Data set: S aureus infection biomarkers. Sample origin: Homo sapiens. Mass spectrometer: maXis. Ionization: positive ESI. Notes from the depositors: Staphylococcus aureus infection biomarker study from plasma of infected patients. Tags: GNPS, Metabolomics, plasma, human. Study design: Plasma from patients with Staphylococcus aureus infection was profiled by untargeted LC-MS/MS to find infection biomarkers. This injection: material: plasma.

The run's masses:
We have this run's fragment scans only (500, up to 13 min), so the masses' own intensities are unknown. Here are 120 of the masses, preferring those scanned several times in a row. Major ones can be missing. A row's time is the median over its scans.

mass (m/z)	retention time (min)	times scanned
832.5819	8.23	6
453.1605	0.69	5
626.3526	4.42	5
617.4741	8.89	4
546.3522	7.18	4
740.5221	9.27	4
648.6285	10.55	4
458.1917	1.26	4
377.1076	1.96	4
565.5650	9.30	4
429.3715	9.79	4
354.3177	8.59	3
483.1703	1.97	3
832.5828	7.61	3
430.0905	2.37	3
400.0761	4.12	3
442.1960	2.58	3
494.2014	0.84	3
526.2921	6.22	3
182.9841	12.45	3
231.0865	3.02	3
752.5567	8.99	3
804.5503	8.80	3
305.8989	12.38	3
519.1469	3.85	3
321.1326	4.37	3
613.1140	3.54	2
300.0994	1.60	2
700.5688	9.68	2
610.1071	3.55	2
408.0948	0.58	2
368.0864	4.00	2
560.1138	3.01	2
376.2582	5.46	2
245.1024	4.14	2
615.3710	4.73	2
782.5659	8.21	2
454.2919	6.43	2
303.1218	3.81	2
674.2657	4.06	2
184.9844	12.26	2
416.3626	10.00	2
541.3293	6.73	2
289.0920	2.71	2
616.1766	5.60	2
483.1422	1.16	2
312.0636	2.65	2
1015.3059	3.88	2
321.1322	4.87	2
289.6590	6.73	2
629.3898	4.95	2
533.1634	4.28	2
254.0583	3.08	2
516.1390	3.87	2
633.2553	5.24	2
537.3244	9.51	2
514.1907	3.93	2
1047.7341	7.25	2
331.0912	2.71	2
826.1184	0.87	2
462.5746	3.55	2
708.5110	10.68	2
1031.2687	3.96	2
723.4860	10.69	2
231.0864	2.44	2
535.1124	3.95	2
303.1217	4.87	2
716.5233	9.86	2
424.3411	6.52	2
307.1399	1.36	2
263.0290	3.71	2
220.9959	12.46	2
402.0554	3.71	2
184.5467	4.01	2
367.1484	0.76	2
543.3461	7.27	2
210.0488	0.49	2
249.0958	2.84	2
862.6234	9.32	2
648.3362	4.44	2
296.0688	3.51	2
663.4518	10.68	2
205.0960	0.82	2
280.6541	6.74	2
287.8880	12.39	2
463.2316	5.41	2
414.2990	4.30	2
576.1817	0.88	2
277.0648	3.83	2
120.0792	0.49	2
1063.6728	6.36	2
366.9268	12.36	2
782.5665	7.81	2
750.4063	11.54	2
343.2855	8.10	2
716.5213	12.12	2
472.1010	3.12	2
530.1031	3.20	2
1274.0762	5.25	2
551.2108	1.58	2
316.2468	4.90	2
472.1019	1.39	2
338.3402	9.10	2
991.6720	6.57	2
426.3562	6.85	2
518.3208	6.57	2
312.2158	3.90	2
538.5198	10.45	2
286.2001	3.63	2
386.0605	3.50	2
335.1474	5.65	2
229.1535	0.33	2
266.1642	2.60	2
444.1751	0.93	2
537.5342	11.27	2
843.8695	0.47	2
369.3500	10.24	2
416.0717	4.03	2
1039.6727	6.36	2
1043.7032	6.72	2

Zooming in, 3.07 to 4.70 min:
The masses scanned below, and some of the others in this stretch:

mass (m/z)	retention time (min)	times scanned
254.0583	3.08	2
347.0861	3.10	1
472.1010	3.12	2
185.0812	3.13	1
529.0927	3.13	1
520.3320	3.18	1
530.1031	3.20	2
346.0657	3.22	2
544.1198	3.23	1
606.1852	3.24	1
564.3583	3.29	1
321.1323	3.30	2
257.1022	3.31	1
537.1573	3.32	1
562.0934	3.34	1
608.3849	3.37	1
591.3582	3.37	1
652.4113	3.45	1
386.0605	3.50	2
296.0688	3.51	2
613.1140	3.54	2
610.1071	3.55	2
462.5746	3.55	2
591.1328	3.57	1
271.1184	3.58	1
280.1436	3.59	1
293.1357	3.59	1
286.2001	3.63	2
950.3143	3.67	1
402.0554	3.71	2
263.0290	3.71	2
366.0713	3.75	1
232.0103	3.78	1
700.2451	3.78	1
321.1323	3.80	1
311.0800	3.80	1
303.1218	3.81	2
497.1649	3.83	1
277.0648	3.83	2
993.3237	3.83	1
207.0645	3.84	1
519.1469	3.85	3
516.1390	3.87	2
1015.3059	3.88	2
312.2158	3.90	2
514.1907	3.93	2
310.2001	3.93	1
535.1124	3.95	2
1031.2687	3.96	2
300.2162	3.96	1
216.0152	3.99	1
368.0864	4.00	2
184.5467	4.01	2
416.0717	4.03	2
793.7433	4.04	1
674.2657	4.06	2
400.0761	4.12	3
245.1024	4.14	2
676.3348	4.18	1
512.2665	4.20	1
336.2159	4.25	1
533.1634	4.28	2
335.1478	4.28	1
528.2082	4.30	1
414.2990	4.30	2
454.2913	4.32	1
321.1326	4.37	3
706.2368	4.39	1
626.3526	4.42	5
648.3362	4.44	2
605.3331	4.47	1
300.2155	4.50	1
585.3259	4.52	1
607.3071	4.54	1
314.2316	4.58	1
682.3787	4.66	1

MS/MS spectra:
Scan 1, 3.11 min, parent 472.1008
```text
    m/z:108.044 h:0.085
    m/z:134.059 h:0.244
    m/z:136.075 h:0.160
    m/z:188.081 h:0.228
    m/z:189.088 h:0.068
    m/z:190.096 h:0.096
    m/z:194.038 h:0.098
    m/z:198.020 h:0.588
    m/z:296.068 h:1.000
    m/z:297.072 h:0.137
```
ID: C18H22N3O10S+; most likely C18H21N3O10S as [M+H]+. No structure assigned.
Chance of each structure for C18H21N3O10S [M+H]+:
  0.18 CC(=O)Nc1ccc(S(=O)(=O)N(c2cc(C)on2)C2OC(C(=O)O)C(O)C(O)C2O)cc1 (in silico)
  0.03 CC(=O)Nc1ccc(S(=O)(=O)Nc2cc(CC3OC(C(=O)O)C(O)C(O)C3O)on2)cc1 (in silico)
  0.79 none of these
Annotated peaks:
  108.044: C6H6NO+
  134.059: C8H8NO+
  136.075: C8H10NO+
  188.081: C10H10N3O+
  190.096: C10H12N3O+
  194.038: C8H8N3OS+
  198.020: C8H8NO3S+
  296.068: C12H14N3O4S+ loss of C6H8O6

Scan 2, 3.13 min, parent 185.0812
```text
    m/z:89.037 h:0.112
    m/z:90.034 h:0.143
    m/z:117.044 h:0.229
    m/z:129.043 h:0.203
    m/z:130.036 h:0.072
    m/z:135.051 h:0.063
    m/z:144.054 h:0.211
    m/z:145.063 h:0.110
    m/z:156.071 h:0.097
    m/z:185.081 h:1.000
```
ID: Small ions: 117.044 C7H5N2+, 90.034 C6H4N+.

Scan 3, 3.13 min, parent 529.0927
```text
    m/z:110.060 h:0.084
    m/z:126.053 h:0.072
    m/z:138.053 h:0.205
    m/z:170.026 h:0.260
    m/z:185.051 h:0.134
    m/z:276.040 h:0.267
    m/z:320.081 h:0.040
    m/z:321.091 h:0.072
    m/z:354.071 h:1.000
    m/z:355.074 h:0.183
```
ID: C20H22N6NaO6S2+; most likely C10H11N3O3S as [2M+Na]+. No structure assigned. Likely class: Benzene and substituted derivatives. Another ion of the same compound would help confirm this.
Annotated peaks:
  110.060: C6H8NO+
  138.053: C5H6N4O+•
  170.026: C7H8NO2S+

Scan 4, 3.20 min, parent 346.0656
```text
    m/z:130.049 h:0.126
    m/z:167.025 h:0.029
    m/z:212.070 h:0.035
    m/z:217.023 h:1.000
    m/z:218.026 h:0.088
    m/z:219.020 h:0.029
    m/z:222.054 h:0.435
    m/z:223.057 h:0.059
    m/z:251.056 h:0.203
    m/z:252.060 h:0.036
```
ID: Losses from the precursor: C5H7NO3 to 217.023. Small ions: 130.049 C5H8NO3+.

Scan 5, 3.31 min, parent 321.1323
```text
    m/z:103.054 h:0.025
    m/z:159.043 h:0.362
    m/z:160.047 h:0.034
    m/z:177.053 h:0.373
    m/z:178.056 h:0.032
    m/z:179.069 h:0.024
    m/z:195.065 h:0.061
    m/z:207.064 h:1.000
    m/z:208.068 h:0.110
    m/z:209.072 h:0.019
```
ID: C17H20O6, seen as [M+H]+. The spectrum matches mycophenolic acid, COc1c(C)c2c(c(O)c1CC=C(C)CCC(=O)O)C(=O)OC2 (MSI level 2). (Isocoumarans).
Annotated peaks:
  103.054: C8H7+
  159.043: C10H7O2+ loss of C7H14O4
  177.053: C10H9O3+ loss of C7H12O3
  179.069: C10H11O3+ loss of C7H10O3
  195.065: C10H11O4+ (*c1c(O)c2c(c(C)c1OC)COC2=O)
  207.064: C11H11O4+ (*Cc1c(O)c2c(c(C)c1OC)COC2=O)

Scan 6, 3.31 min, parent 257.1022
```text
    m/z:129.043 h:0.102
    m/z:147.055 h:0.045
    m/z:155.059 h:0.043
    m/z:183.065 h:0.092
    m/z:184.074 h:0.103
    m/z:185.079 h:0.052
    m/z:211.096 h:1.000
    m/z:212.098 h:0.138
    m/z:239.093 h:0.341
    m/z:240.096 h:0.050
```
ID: C13H13N4O2+; most likely C13H12N4O2 as [M+H]+. No structure assigned.
Annotated peaks:
  129.043: C8H5N2+ loss of C5H8N2O2
  147.055: C8H7N2O+ loss of C5H6N2O
  155.059: C10H7N2+ loss of C3H6N2O2
  183.065: C10H7N4+ loss of C3H6O2
  211.096: C12H11N4+ loss of CH2O2
  239.093: C13H11N4O+ loss of H2O

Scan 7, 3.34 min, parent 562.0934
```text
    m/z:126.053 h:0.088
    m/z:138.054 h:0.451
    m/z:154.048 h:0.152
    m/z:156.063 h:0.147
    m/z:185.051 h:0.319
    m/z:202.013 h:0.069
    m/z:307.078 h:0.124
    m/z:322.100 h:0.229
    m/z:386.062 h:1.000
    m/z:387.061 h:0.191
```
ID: Losses from the precursor: C6H8O6 to 386.062. Small ions: 138.054 C7H8NO2+.

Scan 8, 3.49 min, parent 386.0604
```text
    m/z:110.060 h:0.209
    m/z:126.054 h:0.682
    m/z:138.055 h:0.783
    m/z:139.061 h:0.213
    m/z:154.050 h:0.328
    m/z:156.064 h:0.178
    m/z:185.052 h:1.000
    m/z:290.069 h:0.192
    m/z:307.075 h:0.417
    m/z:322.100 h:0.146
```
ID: C15H14F2N3O5S+; most likely C15H13F2N3O5S as [M+H]+. No structure assigned. Likely class: Benzimidazoles.
Chance of each structure for C15H13F2N3O5S [M+H]+:
  0.18 COc1c(CS(=O)(=O)c2nc3ccc(OC(F)F)cc3[nH]2)[nH]ccc1=O (in silico)
  0.82 none of these
Annotated peaks:
  126.054: C6H8NO2+
  185.052: C8H7F2N2O+
  307.075: C14H11F2N3O3+•

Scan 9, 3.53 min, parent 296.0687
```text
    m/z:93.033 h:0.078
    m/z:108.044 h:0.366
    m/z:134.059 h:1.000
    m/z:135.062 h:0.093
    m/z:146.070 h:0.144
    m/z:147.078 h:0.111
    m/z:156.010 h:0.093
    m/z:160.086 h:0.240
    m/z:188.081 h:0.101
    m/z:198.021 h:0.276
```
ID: Acetyl-sulfamethoxazole, C12H13N3O4S, [M+H]+, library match (level 2). SMILES CC(=O)Nc1ccc(S(=O)(=O)Nc2cc(C)on2)cc1. Compound class: Benzene and substituted derivatives.
Annotated peaks:
  93.033: C6H5O+
  108.044: C6H6NO+ loss of C6H8N2O3S
  134.059: C8H8NO+ (*c1ccc(NC(C)=O)cc1)
  146.070: C8H8N3+ loss of C4H6O4S
  147.078: C8H9N3+•
  156.010: C6H6NO2S+ loss of C6H8N2O2
  160.086: C9H10N3+ loss of C3H4O4S
  188.081: C10H10N3O+ loss of C2H4O3S
  198.021: C8H8NO3S+ (*S(=O)(=O)c1ccc(NC(C)=O)cc1)

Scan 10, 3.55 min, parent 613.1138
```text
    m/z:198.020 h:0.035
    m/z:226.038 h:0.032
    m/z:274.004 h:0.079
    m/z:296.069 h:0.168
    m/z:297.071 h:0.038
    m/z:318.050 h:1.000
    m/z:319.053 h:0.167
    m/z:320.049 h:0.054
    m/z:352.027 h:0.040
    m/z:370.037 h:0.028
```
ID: Elutes with scan 9, and together they fit one molecule, C12H13N3O4S, as [M+H]+ there and [2M+Na]+ here. That would make the ion C24H26N6NaO8S2+.

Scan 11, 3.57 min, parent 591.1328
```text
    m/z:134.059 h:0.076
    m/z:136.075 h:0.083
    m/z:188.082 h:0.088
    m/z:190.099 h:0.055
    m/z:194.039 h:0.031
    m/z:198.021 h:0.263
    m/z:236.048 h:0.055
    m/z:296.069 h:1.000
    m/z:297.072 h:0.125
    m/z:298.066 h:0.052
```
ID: The ion is C24H27N6O8S2+. Another ion of the same compound would help confirm this.
Annotated peaks:
  134.059: C8H8NO+
  136.075: C8H10NO+
  190.099: C7H16N3OS+
  198.021: C8H8NO3S+

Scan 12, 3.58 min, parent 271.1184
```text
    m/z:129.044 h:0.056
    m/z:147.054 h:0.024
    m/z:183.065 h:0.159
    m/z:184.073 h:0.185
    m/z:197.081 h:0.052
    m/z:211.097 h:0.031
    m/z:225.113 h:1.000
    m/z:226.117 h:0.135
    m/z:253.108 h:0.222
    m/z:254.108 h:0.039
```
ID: C14H15N4O2+; most likely C14H14N4O2 as [M+H]+. No structure assigned. Likely class: Diazanaphthalenes.
Annotated peaks:
  129.044: C8H5N2+ loss of C6H10N2O2
  183.065: C10H7N4+ loss of C4H8O2
  197.081: C11H9N4+ loss of C3H6O2
  225.113: C13H13N4+ loss of CH2O2
  253.108: C14H13N4O+ loss of H2O

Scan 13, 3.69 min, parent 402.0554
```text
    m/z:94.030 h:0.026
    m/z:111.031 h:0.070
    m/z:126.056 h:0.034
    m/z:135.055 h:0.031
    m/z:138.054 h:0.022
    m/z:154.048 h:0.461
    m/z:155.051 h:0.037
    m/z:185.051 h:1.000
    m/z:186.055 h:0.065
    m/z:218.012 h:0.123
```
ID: Ranked ion formulas (unconfirmed): C15H14F2N3O6S+ 0.22.

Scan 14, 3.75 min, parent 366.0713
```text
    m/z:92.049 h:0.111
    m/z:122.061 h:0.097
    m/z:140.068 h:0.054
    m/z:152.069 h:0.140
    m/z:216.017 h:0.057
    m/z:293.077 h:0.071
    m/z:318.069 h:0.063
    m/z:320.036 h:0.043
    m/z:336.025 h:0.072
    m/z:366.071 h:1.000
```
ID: The ion is C16H14F2N3O3S+. Likely class: Benzimidazoles.
Annotated peaks:
  92.049: C6H6N+
  122.061: C4H9FNO2+
  152.069: C8H10NO2+
  293.077: C14H13F2N3S+•
  336.025: C14H8F2N3O3S+ loss of C2H6
  366.071: C16H14F2N3O3S+ precursor

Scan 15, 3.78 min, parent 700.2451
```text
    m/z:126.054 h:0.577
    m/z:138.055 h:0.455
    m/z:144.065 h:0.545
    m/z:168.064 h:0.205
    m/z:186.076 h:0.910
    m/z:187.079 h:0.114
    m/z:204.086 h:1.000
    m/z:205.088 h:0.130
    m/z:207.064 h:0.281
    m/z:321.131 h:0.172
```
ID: The ion is C31H42NO17+. Likely class: Organooxygen compounds.
Annotated peaks:
  126.054: C6H8NO2+
  138.055: C7H8NO2+
  144.065: C6H10NO3+
  168.064: C8H10NO3+
  186.076: C8H12NO4+
  204.086: C8H14NO5+
  207.064: C11H11O4+
  321.131: C17H21O6+

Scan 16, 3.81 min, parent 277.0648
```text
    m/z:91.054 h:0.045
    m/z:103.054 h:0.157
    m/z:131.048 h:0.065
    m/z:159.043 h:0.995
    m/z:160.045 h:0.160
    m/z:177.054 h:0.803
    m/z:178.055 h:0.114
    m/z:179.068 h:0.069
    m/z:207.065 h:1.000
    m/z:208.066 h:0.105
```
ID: Reads as metal adduct ion.

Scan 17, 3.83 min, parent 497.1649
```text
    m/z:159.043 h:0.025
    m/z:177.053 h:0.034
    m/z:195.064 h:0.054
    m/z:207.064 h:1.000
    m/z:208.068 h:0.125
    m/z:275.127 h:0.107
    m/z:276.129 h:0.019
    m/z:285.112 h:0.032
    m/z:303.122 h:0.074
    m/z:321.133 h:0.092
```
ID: [M+H]+ of C23H28O12; a weak lead is mycophenolic acid acyl glucuronide, COc1c(C)c2c(c(O)c1CC=C(C)CCC(=O)OC1OC(C(=O)O)C(O)C(O)C1O)C(=O)OC2 or something close to it. Likely class: Organooxygen compounds.
Chance of each structure for C23H28O12 [M+H]+:
  0.41 mycophenolic acid acyl glucuronide, COc1c(C)c2c(c(O)c1CC=C(C)CCC(=O)OC1OC(C(=O)O)C(O)C(O)C1O)C(=O)OC2
  0.23 mycophenolic acid glucuronide, COc1c(C)c2c(c(OC3OC(C(=O)O)C(O)C(O)C3O)c1CC=C(C)CCC(=O)O)C(=O)OC2
  0.36 none of these
Annotated peaks:
  195.064: C10H11O4+
  207.064: C11H11O4+
  275.127: C16H19O4+
  303.122: C17H19O5+ loss of C6H10O7
  321.133: C17H21O6+ loss of C6H8O6

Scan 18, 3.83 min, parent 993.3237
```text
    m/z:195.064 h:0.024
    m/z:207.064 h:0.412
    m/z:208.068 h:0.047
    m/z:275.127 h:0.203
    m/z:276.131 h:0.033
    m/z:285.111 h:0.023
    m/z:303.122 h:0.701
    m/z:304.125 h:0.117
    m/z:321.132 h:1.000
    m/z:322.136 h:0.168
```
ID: Appears at about the same time as scan 17, and the two masses fit one molecule, C23H28O12, as [M+H]+ there and [2M+H]+ here. [2M+H]+ of C23H28O12; a weak lead is mycophenolic acid acyl glucuronide, COc1c(C)c2c(c(O)c1CC=C(C)CCC(=O)OC1OC(C(=O)O)C(O)C(O)C1O)C(=O)OC2 or something close to it. Another ion of the same compound would help confirm this.
Annotated peaks:
  207.064: C11H11O4+
  275.127: C16H19O4+
  303.122: C17H19O5+
  321.132: C17H21O6+

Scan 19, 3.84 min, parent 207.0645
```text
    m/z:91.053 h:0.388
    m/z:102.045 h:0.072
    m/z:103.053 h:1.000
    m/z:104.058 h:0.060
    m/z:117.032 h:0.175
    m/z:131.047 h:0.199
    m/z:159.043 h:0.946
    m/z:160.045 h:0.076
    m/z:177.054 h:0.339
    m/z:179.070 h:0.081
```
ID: The ion is C11H11O4+.
Annotated peaks:
  91.053: C7H7+ loss of C4H4O4
  103.053: C8H7+ loss of C3H4O4
  117.032: C8H5O+ loss of C3H6O3
  159.043: C10H7O2+ loss of CH4O2
  177.054: C10H9O3+ loss of CH2O
  179.070: C10H11O3+ loss of CO

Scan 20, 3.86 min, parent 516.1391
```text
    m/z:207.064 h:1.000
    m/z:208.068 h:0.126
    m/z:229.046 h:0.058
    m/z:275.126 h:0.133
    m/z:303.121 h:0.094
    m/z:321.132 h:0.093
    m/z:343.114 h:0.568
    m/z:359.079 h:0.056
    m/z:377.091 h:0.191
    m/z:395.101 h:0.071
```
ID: Ranked ion formulas (unconfirmed): C27H22N3O8+ 0.11.

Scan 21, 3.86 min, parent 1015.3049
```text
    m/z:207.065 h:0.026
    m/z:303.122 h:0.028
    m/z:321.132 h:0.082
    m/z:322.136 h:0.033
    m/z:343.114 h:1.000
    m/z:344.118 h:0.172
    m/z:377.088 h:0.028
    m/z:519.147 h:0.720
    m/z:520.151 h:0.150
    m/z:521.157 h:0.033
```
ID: Elutes with scan 17, and together they fit one molecule, C23H28O12, as [M+H]+ there and [2M+Na]+ here. That would make the ion C46H56NaO24+.
Annotated peaks:
  321.132: C17H21O6+

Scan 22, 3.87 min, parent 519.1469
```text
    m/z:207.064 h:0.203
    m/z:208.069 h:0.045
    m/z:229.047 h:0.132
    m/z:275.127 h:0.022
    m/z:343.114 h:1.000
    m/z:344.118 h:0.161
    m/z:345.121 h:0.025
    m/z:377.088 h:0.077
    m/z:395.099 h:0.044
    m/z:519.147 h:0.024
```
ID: Comes out with scan 17, and the two masses fit one molecule, C23H28O12, as [M+H]+ there and [M+Na]+ here. Likely mycophenolic acid acyl glucuronide, COc1c(C)c2c(c(O)c1CC=C(C)CCC(=O)OC1OC(C(=O)O)C(O)C(O)C1O)C(=O)OC2 or a close isomer (C23H28O12, [M+Na]+). Likely class: Organooxygen compounds.
Annotated peaks:
  207.064: C11H11O4+
  229.047: C13H9O4+
  343.114: C17H20NaO6+ loss of C6H8O6
  519.147: C23H28NaO12+ precursor

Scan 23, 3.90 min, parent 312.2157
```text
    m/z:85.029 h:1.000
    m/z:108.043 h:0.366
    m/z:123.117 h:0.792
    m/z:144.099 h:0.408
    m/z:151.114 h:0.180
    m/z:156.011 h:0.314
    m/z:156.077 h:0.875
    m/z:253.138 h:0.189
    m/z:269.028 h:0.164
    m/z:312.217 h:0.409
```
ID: Ranked ion formulas (unconfirmed): C17H30NO4+ 0.36. Small ions: 123.117 C9H15+, 85.029 C4H5O2+.

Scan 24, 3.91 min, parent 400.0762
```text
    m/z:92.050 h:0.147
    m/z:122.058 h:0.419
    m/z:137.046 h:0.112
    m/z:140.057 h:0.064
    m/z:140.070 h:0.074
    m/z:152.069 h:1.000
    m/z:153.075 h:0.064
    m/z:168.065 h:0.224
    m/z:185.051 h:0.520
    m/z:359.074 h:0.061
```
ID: [M+H]+ of C16H15F2N3O5S, probably COc1ccnc(CS(=O)(=O)c2nc3ccc(OC(F)F)cc3[nH]2)c1OC. Likely class: Benzimidazoles.
Chance of each structure for C16H15F2N3O5S [M+H]+:
  0.76 COc1ccnc(CS(=O)(=O)c2nc3ccc(OC(F)F)cc3[nH]2)c1OC
  0.03 COc1cc[n+]([O-])c(CS(=O)c2nc3ccc(OC(F)F)cc3[nH]2)c1OC
  0.21 none of these
Annotated peaks:
  92.050: C3H7FNO+
  122.058: C7H8NO+
  137.046: C7H7NO2+•
  140.070: C7H10NO2+ (*c1nccc(OC)c1OC)
  152.069: C8H10NO2+ (*Cc1nccc(OC)c1OC)
  185.051: C8H7F2N2O+ (*c1nc2ccc(OC(F)F)cc2[nH]1)

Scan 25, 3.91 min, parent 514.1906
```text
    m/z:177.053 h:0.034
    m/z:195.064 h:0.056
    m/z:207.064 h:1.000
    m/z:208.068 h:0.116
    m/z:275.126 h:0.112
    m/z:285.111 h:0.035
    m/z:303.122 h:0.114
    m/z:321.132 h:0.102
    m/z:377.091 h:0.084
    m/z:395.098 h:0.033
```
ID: Appears at about the same time as scan 22, and together they fit one molecule, C23H28O12, as [M+Na]+ there and [M+NH4]+ here. [M+NH4]+ of C23H28O12; a weak lead is mycophenolic acid acyl glucuronide, COc1c(C)c2c(c(O)c1CC=C(C)CCC(=O)OC1OC(C(=O)O)C(O)C(O)C1O)C(=O)OC2 or something close to it. Likely class: Organooxygen compounds.
Annotated peaks:
  195.064: C10H11O4+
  207.064: C11H11O4+
  275.126: C16H19O4+
  303.122: C17H19O5+
  321.132: C17H21O6+ loss of C6H11NO6

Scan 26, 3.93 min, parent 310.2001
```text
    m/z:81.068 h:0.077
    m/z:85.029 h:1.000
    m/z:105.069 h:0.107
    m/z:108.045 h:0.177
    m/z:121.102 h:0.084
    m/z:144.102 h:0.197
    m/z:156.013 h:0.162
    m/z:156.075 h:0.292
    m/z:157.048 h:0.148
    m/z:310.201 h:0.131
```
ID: Lipid: CAR 10:3 (C17H27NO4, [M+H]+).
Annotated peaks:
  85.029: C4H5O2+
  105.069: C8H9+
  157.048: C7H9O4+ loss of C10H19N
  310.201: C17H28NO4+ precursor

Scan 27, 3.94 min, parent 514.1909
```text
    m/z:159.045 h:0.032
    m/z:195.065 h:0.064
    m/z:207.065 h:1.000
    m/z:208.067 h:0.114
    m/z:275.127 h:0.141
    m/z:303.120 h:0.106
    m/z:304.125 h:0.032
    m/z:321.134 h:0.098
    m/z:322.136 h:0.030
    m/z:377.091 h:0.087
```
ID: Comes out with scan 22, and together they fit one molecule, C23H28O12, as [M+Na]+ there and [M+NH4]+ here. [M+NH4]+ of C23H28O12; a weak lead is mycophenolic acid acyl glucuronide, COc1c(C)c2c(c(O)c1CC=C(C)CCC(=O)OC1OC(C(=O)O)C(O)C(O)C1O)C(=O)OC2 or something close to it. Likely class: Organooxygen compounds.
Annotated peaks:
  195.065: C10H11O4+
  207.065: C11H11O4+
  275.127: C16H19O4+
  303.120: C17H19O5+

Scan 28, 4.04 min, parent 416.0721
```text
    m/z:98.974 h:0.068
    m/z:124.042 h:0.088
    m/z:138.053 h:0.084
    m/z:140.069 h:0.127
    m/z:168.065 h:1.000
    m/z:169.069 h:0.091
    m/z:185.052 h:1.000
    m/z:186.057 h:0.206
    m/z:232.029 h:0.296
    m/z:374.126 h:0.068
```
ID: [M+H]+ of C16H15F2N3O6S, probably COc1cc[n+]([O-])c(CS(=O)(=O)c2nc3ccc(OC(F)F)cc3[nH]2)c1OC. Likely class: Benzimidazoles.
Chance of each structure for C16H15F2N3O6S [M+H]+:
  0.72 COc1cc[n+]([O-])c(CS(=O)(=O)c2nc3ccc(OC(F)F)cc3[nH]2)c1OC
  0.28 none of these
Annotated peaks:
  98.974: H3O4S+
  124.042: C3H10NO2S+
  138.053: C7H8NO2+
  140.069: C7H10NO2+
  185.052: C8H7F2N2O+ (*c1nc2ccc(OC(F)F)cc2[nH]1)

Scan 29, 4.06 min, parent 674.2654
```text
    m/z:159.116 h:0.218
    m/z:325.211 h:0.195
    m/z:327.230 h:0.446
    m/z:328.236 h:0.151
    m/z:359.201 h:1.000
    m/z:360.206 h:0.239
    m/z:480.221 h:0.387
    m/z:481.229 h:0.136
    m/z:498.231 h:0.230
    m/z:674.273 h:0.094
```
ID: Losses from the precursor: C6H8O6 to 498.231. Small ions: 159.116 C12H15+.

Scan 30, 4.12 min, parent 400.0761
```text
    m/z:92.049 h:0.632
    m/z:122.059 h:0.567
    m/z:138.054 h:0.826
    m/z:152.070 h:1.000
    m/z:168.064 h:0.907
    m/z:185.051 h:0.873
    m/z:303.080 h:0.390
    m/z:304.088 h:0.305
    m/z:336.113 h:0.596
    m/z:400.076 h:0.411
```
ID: [M+H]+ of C16H15F2N3O5S, probably COc1ccnc(CS(=O)(=O)c2nc3ccc(OC(F)F)cc3[nH]2)c1OC. Likely class: Benzimidazoles.
Chance of each structure for C16H15F2N3O5S [M+H]+:
  0.80 COc1ccnc(CS(=O)(=O)c2nc3ccc(OC(F)F)cc3[nH]2)c1OC
  0.20 none of these
Annotated peaks:
  122.059: C7H8NO+
  138.054: C7H8NO2+ (*c1nccc(OC)c1OC)
  152.070: C8H10NO2+ (*Cc1nccc(OC)c1OC)
  336.113: C16H16F2N3O3+ loss of O2S
  400.076: C16H16F2N3O5S+ precursor

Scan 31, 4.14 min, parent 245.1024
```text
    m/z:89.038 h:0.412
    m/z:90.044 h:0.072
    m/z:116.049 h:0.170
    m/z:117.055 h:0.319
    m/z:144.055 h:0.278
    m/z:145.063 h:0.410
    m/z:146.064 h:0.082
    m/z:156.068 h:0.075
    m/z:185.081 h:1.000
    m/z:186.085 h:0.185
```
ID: [M+H]+ of C12H12N4O2, probably methyl (2E)-2-(phthalazin-1-ylhydrazinylidene)propanoate, COC(=O)C(C)=NNc1nncc2ccccc12. Likely class: Diazines.
Chance of each structure for C12H12N4O2 [M+H]+:
  0.76 methyl (2E)-2-(phthalazin-1-ylhydrazinylidene)propanoate, COC(=O)C(C)=NNc1nncc2ccccc12
  0.24 none of these
Annotated peaks:
  89.038: C7H5+ loss of C5H8N4O2
  116.049: C8H6N+ loss of C4H7N3O2
  144.055: C8H6N3+ (*Nc1nncc2ccccc12)
  185.081: C10H9N4+ (*C(C)=NNc1nncc2ccccc12)

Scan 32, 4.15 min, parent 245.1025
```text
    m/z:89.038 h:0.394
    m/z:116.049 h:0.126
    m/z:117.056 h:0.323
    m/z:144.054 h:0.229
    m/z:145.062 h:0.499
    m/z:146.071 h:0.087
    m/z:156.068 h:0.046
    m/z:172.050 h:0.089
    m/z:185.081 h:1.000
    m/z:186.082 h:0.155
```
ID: [M+H]+ of C12H12N4O2, probably methyl (2E)-2-(phthalazin-1-ylhydrazinylidene)propanoate, COC(=O)C(C)=NNc1nncc2ccccc12. Likely class: Diazines.
Chance of each structure for C12H12N4O2 [M+H]+:
  0.76 methyl (2E)-2-(phthalazin-1-ylhydrazinylidene)propanoate, COC(=O)C(C)=NNc1nncc2ccccc12
  0.24 none of these
Annotated peaks:
  89.038: C7H5+ loss of C5H8N4O2
  116.049: C8H6N+ loss of C4H7N3O2
  117.056: C8H7N+•
  144.054: C8H6N3+ (*Nc1nncc2ccccc12)
  145.062: C8H7N3+•
  146.071: C8H8N3+ (*Nc1nncc2ccccc12)
  172.050: C9H6N3O+ loss of C3H7NO
  185.081: C10H9N4+ (*C(C)=NNc1nncc2ccccc12)

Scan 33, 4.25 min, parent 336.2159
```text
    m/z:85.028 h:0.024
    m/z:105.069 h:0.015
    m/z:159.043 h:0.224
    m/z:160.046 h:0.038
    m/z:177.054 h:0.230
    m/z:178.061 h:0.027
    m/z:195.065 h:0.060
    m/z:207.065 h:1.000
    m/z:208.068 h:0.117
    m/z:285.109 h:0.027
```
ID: The ion is C19H30NO4+.
Chance of each structure for C19H26O4 [M+NH4]+:
  0.18 COc1c(C)c2c(c(O)c1CC=C(C)CCC(C)C)C(=O)OC2
  0.82 none of these
Annotated peaks:
  159.043: C10H7O2+
  177.054: C10H9O3+ loss of C9H21NO
  195.065: C10H11O4+ loss of C9H19N
  207.065: C11H11O4+ loss of C8H19N

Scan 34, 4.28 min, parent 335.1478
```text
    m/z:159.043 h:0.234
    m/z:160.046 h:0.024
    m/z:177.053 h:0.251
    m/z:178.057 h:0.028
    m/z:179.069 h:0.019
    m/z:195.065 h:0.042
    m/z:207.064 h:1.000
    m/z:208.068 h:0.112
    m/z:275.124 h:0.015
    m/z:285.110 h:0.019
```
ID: Level 3: C18H22O6 | [M+H]+ | COC(=O)CCC(C)=CCc1c(O)c2c(c(C)c1OC)COC2=O or isomer.
Annotated peaks:
  159.043: C10H7O2+ loss of C8H16O4
  177.053: C10H9O3+ loss of C8H14O3
  179.069: C10H11O3+ loss of C8H12O3
  195.065: C10H11O4+ loss of C8H12O2
  207.064: C11H11O4+ loss of C7H12O2
  285.110: C17H17O4+

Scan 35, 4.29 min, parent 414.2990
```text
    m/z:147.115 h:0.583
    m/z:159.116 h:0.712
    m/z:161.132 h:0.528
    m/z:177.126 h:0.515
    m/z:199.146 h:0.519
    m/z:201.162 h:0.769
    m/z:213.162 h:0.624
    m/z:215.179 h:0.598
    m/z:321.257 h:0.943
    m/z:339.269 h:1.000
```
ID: The ion is C26H40NO3+. Likely class: Steroids and steroid derivatives.
Annotated peaks:
  147.115: C11H15+
  159.116: C12H15+
  161.132: C12H17+
  177.126: C12H17O+
  199.146: C15H19+
  201.162: C15H21+
  213.162: C16H21+
  215.179: C16H23+ loss of C10H17NO3
  321.257: C24H33+ loss of C2H7NO3

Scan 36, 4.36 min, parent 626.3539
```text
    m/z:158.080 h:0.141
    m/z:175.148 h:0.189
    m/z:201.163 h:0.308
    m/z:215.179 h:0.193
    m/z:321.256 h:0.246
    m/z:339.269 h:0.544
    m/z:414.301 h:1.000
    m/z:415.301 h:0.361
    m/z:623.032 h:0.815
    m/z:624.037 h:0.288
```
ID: C32H52NO11+; most likely C32H51NO11 as [M+H]+. No structure assigned.

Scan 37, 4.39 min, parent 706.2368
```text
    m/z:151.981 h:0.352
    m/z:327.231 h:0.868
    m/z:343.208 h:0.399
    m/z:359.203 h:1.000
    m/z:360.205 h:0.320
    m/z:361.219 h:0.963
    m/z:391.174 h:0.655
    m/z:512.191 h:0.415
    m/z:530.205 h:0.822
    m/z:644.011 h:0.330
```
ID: Losses from the precursor: C6H8O6 to 530.205.

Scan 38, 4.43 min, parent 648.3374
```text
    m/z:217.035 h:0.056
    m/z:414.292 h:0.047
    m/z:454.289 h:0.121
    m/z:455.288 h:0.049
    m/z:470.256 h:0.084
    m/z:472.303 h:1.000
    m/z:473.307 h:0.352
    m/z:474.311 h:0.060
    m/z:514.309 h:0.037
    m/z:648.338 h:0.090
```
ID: Elutes with scan 36, and the two masses fit one molecule, C32H51NO11, as [M+H]+ there and [M+Na]+ here. So this ion is probably C32H51NNaO11+.
Chance of each structure for C32H51NO11 [M+Na]+:
  0.14 Glycochenodeoxycholic acid 3-glucuronide, CC(CCC(=O)NCC(=O)O)C1CCC2C3C(O)CC4CC(OC5OC(C(=O)O)C(O)C(O)C5O)CCC4(C)C3CCC12C
  0.10 CC(CCC(=O)NCC(=O)O)C1CCC2C3CCC4CC(OC5OC(C(=O)O)C(O)C(O)C5O)CCC4(C)C3CC(O)C12C (in silico)
  0.76 none of these
Annotated peaks:
  454.289: C26H41NNaO4+ loss of C6H10O7
  470.256: C20H40NO11+ loss of C12H11Na
  472.303: C28H42NO5+ loss of C4H9NaO6
  648.338: C32H51NNaO11+ precursor

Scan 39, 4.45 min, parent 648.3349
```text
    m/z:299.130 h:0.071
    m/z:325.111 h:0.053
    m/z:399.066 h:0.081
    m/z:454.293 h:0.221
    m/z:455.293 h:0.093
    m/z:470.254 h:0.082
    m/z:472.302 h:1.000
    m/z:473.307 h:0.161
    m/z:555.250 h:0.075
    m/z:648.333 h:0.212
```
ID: Elutes with scan 36, and the two masses fit one molecule, C32H51NO11, as [M+H]+ there and [M+Na]+ here. The ion is then C32H51NNaO11+.
Chance of each structure for C32H51NO11 [M+Na]+:
  0.12 Glycochenodeoxycholic acid 3-glucuronide, CC(CCC(=O)NCC(=O)O)C1CCC2C3C(O)CC4CC(OC5OC(C(=O)O)C(O)C(O)C5O)CCC4(C)C3CCC12C
  0.09 CC(CCC(=O)NCC(=O)O)C1CCC2C3CCC4CC(OC5OC(C(=O)O)C(O)C(O)C5O)CCC4(C)C3CC(O)C12C (in silico)
  0.79 none of these
Annotated peaks:
  299.130: C11H23O9+
  325.111: C12H21O10+
  454.293: C28H40NO4+
  455.293: C23H44NaO7+ loss of C9H7NO4
  470.254: C20H40NO11+ loss of C12H11Na
  648.333: C32H51NNaO11+ precursor

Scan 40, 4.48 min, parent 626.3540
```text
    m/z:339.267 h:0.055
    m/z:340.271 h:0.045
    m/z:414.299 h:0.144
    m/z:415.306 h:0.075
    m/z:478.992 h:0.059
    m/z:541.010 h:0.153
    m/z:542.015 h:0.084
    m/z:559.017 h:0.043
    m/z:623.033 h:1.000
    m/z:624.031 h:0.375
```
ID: C32H52NO11+; most likely C32H51NO11 as [M+H]+. No structure assigned. Much of the strong signal is not assigned to this ion.

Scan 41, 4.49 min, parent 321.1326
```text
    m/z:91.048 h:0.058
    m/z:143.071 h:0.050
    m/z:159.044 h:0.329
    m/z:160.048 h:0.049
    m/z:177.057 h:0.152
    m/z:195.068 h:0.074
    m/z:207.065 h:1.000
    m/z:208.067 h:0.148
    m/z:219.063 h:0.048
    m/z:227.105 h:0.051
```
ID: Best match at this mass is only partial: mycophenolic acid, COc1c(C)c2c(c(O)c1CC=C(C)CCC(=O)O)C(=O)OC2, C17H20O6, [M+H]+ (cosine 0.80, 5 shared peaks).

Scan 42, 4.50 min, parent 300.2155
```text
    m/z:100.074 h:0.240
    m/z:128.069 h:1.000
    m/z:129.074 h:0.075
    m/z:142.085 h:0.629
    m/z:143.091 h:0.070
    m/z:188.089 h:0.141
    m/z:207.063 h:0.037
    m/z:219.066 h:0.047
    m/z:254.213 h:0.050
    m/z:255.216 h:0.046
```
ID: Ranked ion formulas (unconfirmed): C16H30NO4+ 0.78. The first would be C16H29NO4 as [M+H]+. Assuming C16H30NO4+: peaks explained: 142.085 C7H12NO2+, 128.069 C6H10NO2+.

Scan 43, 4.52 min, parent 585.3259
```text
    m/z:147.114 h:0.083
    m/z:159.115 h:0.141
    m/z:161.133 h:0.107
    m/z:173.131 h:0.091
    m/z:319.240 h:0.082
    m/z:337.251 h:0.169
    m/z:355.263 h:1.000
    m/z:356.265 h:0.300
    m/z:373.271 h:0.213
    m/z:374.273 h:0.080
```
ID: The ion is C30H49O11+. Likely class: Steroids and steroid derivatives.
Chance of each structure for C30H48O11 [M+H]+:
  0.08 hyocholate 6-O-(beta-glucuronate), CC(CCC(=O)O)C1CCC2C3C(O)C(OC4OC(C(=O)O)C(O)C(O)C4O)C4CC(O)CCC4(C)C3CCC12C
  0.06 CC(CCC(=O)O)C1CCC2C3C(OC4OC(C(=O)O)C(O)C(O)C4O)C(O)C4CC(O)CCC4(C)C3CCC12C
  0.86 none of these
Annotated peaks:
  159.115: C12H15+
  173.131: C13H17+
  319.240: C24H31+
  355.263: C24H35O2+
  373.271: C24H37O3+

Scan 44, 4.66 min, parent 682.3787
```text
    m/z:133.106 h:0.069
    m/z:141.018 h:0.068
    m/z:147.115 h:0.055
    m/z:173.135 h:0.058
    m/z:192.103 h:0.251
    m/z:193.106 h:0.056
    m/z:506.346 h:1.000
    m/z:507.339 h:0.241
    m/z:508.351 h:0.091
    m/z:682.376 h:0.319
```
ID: Losses from the precursor: C6H8O6 to 506.346. Small ions: 141.018 C6H5O4+.

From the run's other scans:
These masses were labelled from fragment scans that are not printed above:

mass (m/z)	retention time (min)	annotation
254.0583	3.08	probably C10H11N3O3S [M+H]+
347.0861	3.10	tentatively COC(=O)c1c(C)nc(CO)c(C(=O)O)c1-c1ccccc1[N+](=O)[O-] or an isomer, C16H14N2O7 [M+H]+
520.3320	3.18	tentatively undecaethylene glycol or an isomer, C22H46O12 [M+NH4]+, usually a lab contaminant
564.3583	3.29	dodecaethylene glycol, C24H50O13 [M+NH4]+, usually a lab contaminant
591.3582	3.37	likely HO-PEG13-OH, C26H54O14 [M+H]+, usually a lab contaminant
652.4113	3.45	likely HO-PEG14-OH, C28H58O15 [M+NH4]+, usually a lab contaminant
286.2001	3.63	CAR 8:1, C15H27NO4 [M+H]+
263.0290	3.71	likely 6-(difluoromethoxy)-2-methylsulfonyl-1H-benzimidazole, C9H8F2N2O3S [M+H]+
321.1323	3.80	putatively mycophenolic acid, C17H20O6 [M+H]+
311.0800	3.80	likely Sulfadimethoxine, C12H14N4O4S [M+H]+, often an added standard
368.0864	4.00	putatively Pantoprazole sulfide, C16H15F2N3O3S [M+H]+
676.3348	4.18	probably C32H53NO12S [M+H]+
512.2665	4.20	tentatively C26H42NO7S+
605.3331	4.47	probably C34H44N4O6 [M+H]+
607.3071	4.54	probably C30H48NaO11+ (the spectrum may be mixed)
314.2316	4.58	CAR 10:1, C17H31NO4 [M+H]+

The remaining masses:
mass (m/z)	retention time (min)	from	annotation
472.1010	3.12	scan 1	probably C18H21N3O10S [M+H]+
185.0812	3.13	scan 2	unknown
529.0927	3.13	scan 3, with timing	probably [2M+Na]+ of the molecule that gives 254.0583 (C10H11N3O3S)
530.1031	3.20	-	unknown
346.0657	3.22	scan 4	unknown
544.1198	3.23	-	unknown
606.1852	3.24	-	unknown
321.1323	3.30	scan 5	putatively mycophenolic acid, C17H20O6 [M+H]+
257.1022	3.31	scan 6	probably C13H12N4O2 [M+H]+
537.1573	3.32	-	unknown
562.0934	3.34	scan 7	unknown
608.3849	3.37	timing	probably [M+NH4]+ of the molecule that gives 591.3582 (likely HO-PEG13-OH), usually a lab contaminant
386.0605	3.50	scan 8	probably C15H13F2N3O5S [M+H]+
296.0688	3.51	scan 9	putatively Acetyl-sulfamethoxazole, C12H13N3O4S [M+H]+
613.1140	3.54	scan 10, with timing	probably [2M+Na]+ of the molecule that gives 296.0688 (putatively Acetyl-sulfamethoxazole)
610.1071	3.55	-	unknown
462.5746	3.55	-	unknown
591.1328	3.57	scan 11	probably C24H27N6O8S2+
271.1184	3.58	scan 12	probably C14H14N4O2 [M+H]+
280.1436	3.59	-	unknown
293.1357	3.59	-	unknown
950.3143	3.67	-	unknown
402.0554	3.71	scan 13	unknown
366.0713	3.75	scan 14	C16H14F2N3O3S+
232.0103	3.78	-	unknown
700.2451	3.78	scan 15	C31H42NO17+
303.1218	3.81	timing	probably [M+H-H2O]+ of the molecule that gives 321.1323 (putatively mycophenolic acid)
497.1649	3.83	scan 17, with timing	probably [M+H]+ of the molecule that gives 519.1469 (likely mycophenolic acid acyl glucuronide or an isomer)
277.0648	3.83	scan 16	probably a metal adduct ion
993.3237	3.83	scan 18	tentatively mycophenolic acid acyl glucuronide or an isomer, C23H28O12 [2M+H]+
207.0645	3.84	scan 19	C11H11O4+
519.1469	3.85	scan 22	likely mycophenolic acid acyl glucuronide or an isomer, C23H28O12 [M+Na]+
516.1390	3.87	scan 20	unknown
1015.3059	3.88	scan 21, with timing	probably [2M+Na]+ of the molecule that gives 519.1469 (likely mycophenolic acid acyl glucuronide or an isomer)
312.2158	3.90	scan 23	unknown
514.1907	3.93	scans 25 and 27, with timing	probably [M+NH4]+ of the molecule that gives 519.1469 (likely mycophenolic acid acyl glucuronide or an isomer)
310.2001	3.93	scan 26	CAR 10:3, C17H27NO4 [M+H]+
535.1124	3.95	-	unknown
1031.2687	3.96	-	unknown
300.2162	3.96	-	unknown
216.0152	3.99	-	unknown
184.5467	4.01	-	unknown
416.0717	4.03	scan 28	likely COc1cc[n+]([O-])c(CS(=O)(=O)c2nc3ccc(OC(F)F)cc3[nH]2)c1OC, C16H15F2N3O6S [M+H]+
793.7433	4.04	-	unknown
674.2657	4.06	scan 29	unknown
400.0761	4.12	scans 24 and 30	likely COc1ccnc(CS(=O)(=O)c2nc3ccc(OC(F)F)cc3[nH]2)c1OC, C16H15F2N3O5S [M+H]+
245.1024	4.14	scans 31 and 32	likely methyl (2E)-2-(phthalazin-1-ylhydrazinylidene)propanoate, C12H12N4O2 [M+H]+
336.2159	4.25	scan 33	C19H30NO4+
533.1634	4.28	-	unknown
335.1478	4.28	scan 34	tentatively COC(=O)CCC(C)=CCc1c(O)c2c(c(C)c1OC)COC2=O or an isomer, C18H22O6 [M+H]+
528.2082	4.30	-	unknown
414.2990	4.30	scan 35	C26H40NO3+
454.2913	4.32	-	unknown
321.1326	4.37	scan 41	unknown
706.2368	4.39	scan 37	unknown
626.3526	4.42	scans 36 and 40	probably C32H51NO11 [M+H]+
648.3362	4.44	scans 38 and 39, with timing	probably [M+Na]+ of the molecule that gives 626.3526 (C32H51NO11)
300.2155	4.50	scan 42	unknown
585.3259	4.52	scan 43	C30H49O11+
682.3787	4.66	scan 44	unknown

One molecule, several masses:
- At 3.08 min, 2 masses probably come from one molecule, C10H11N3O3S: 254.0583 [M+H]+ and 529.0927 [2M+Na]+.
- At 3.37 min, 2 masses probably come from one molecule, likely HO-PEG13-OH (C26H54O14), usually a lab contaminant: 591.3582 [M+H]+ and 608.3849 [M+NH4]+.
- At 3.51 min, 2 masses probably come from one molecule, putatively Acetyl-sulfamethoxazole (C12H13N3O4S): 296.0688 [M+H]+ and 613.1140 [2M+Na]+.
- At 3.80 min, 2 masses probably come from one molecule, putatively mycophenolic acid (C17H20O6): 321.1323 [M+H]+ and 303.1218 [M+H-H2O]+.
- At 3.85 min, 4 masses probably come from one molecule, likely mycophenolic acid acyl glucuronide or an isomer (C23H28O12): 519.1469 [M+Na]+, 497.1649 [M+H]+, 514.1907 [M+NH4]+ and 1015.3059 [2M+Na]+.
- At 4.42 min, 2 masses probably come from one molecule, C32H51NO11: 626.3526 [M+H]+ and 648.3362 [M+Na]+.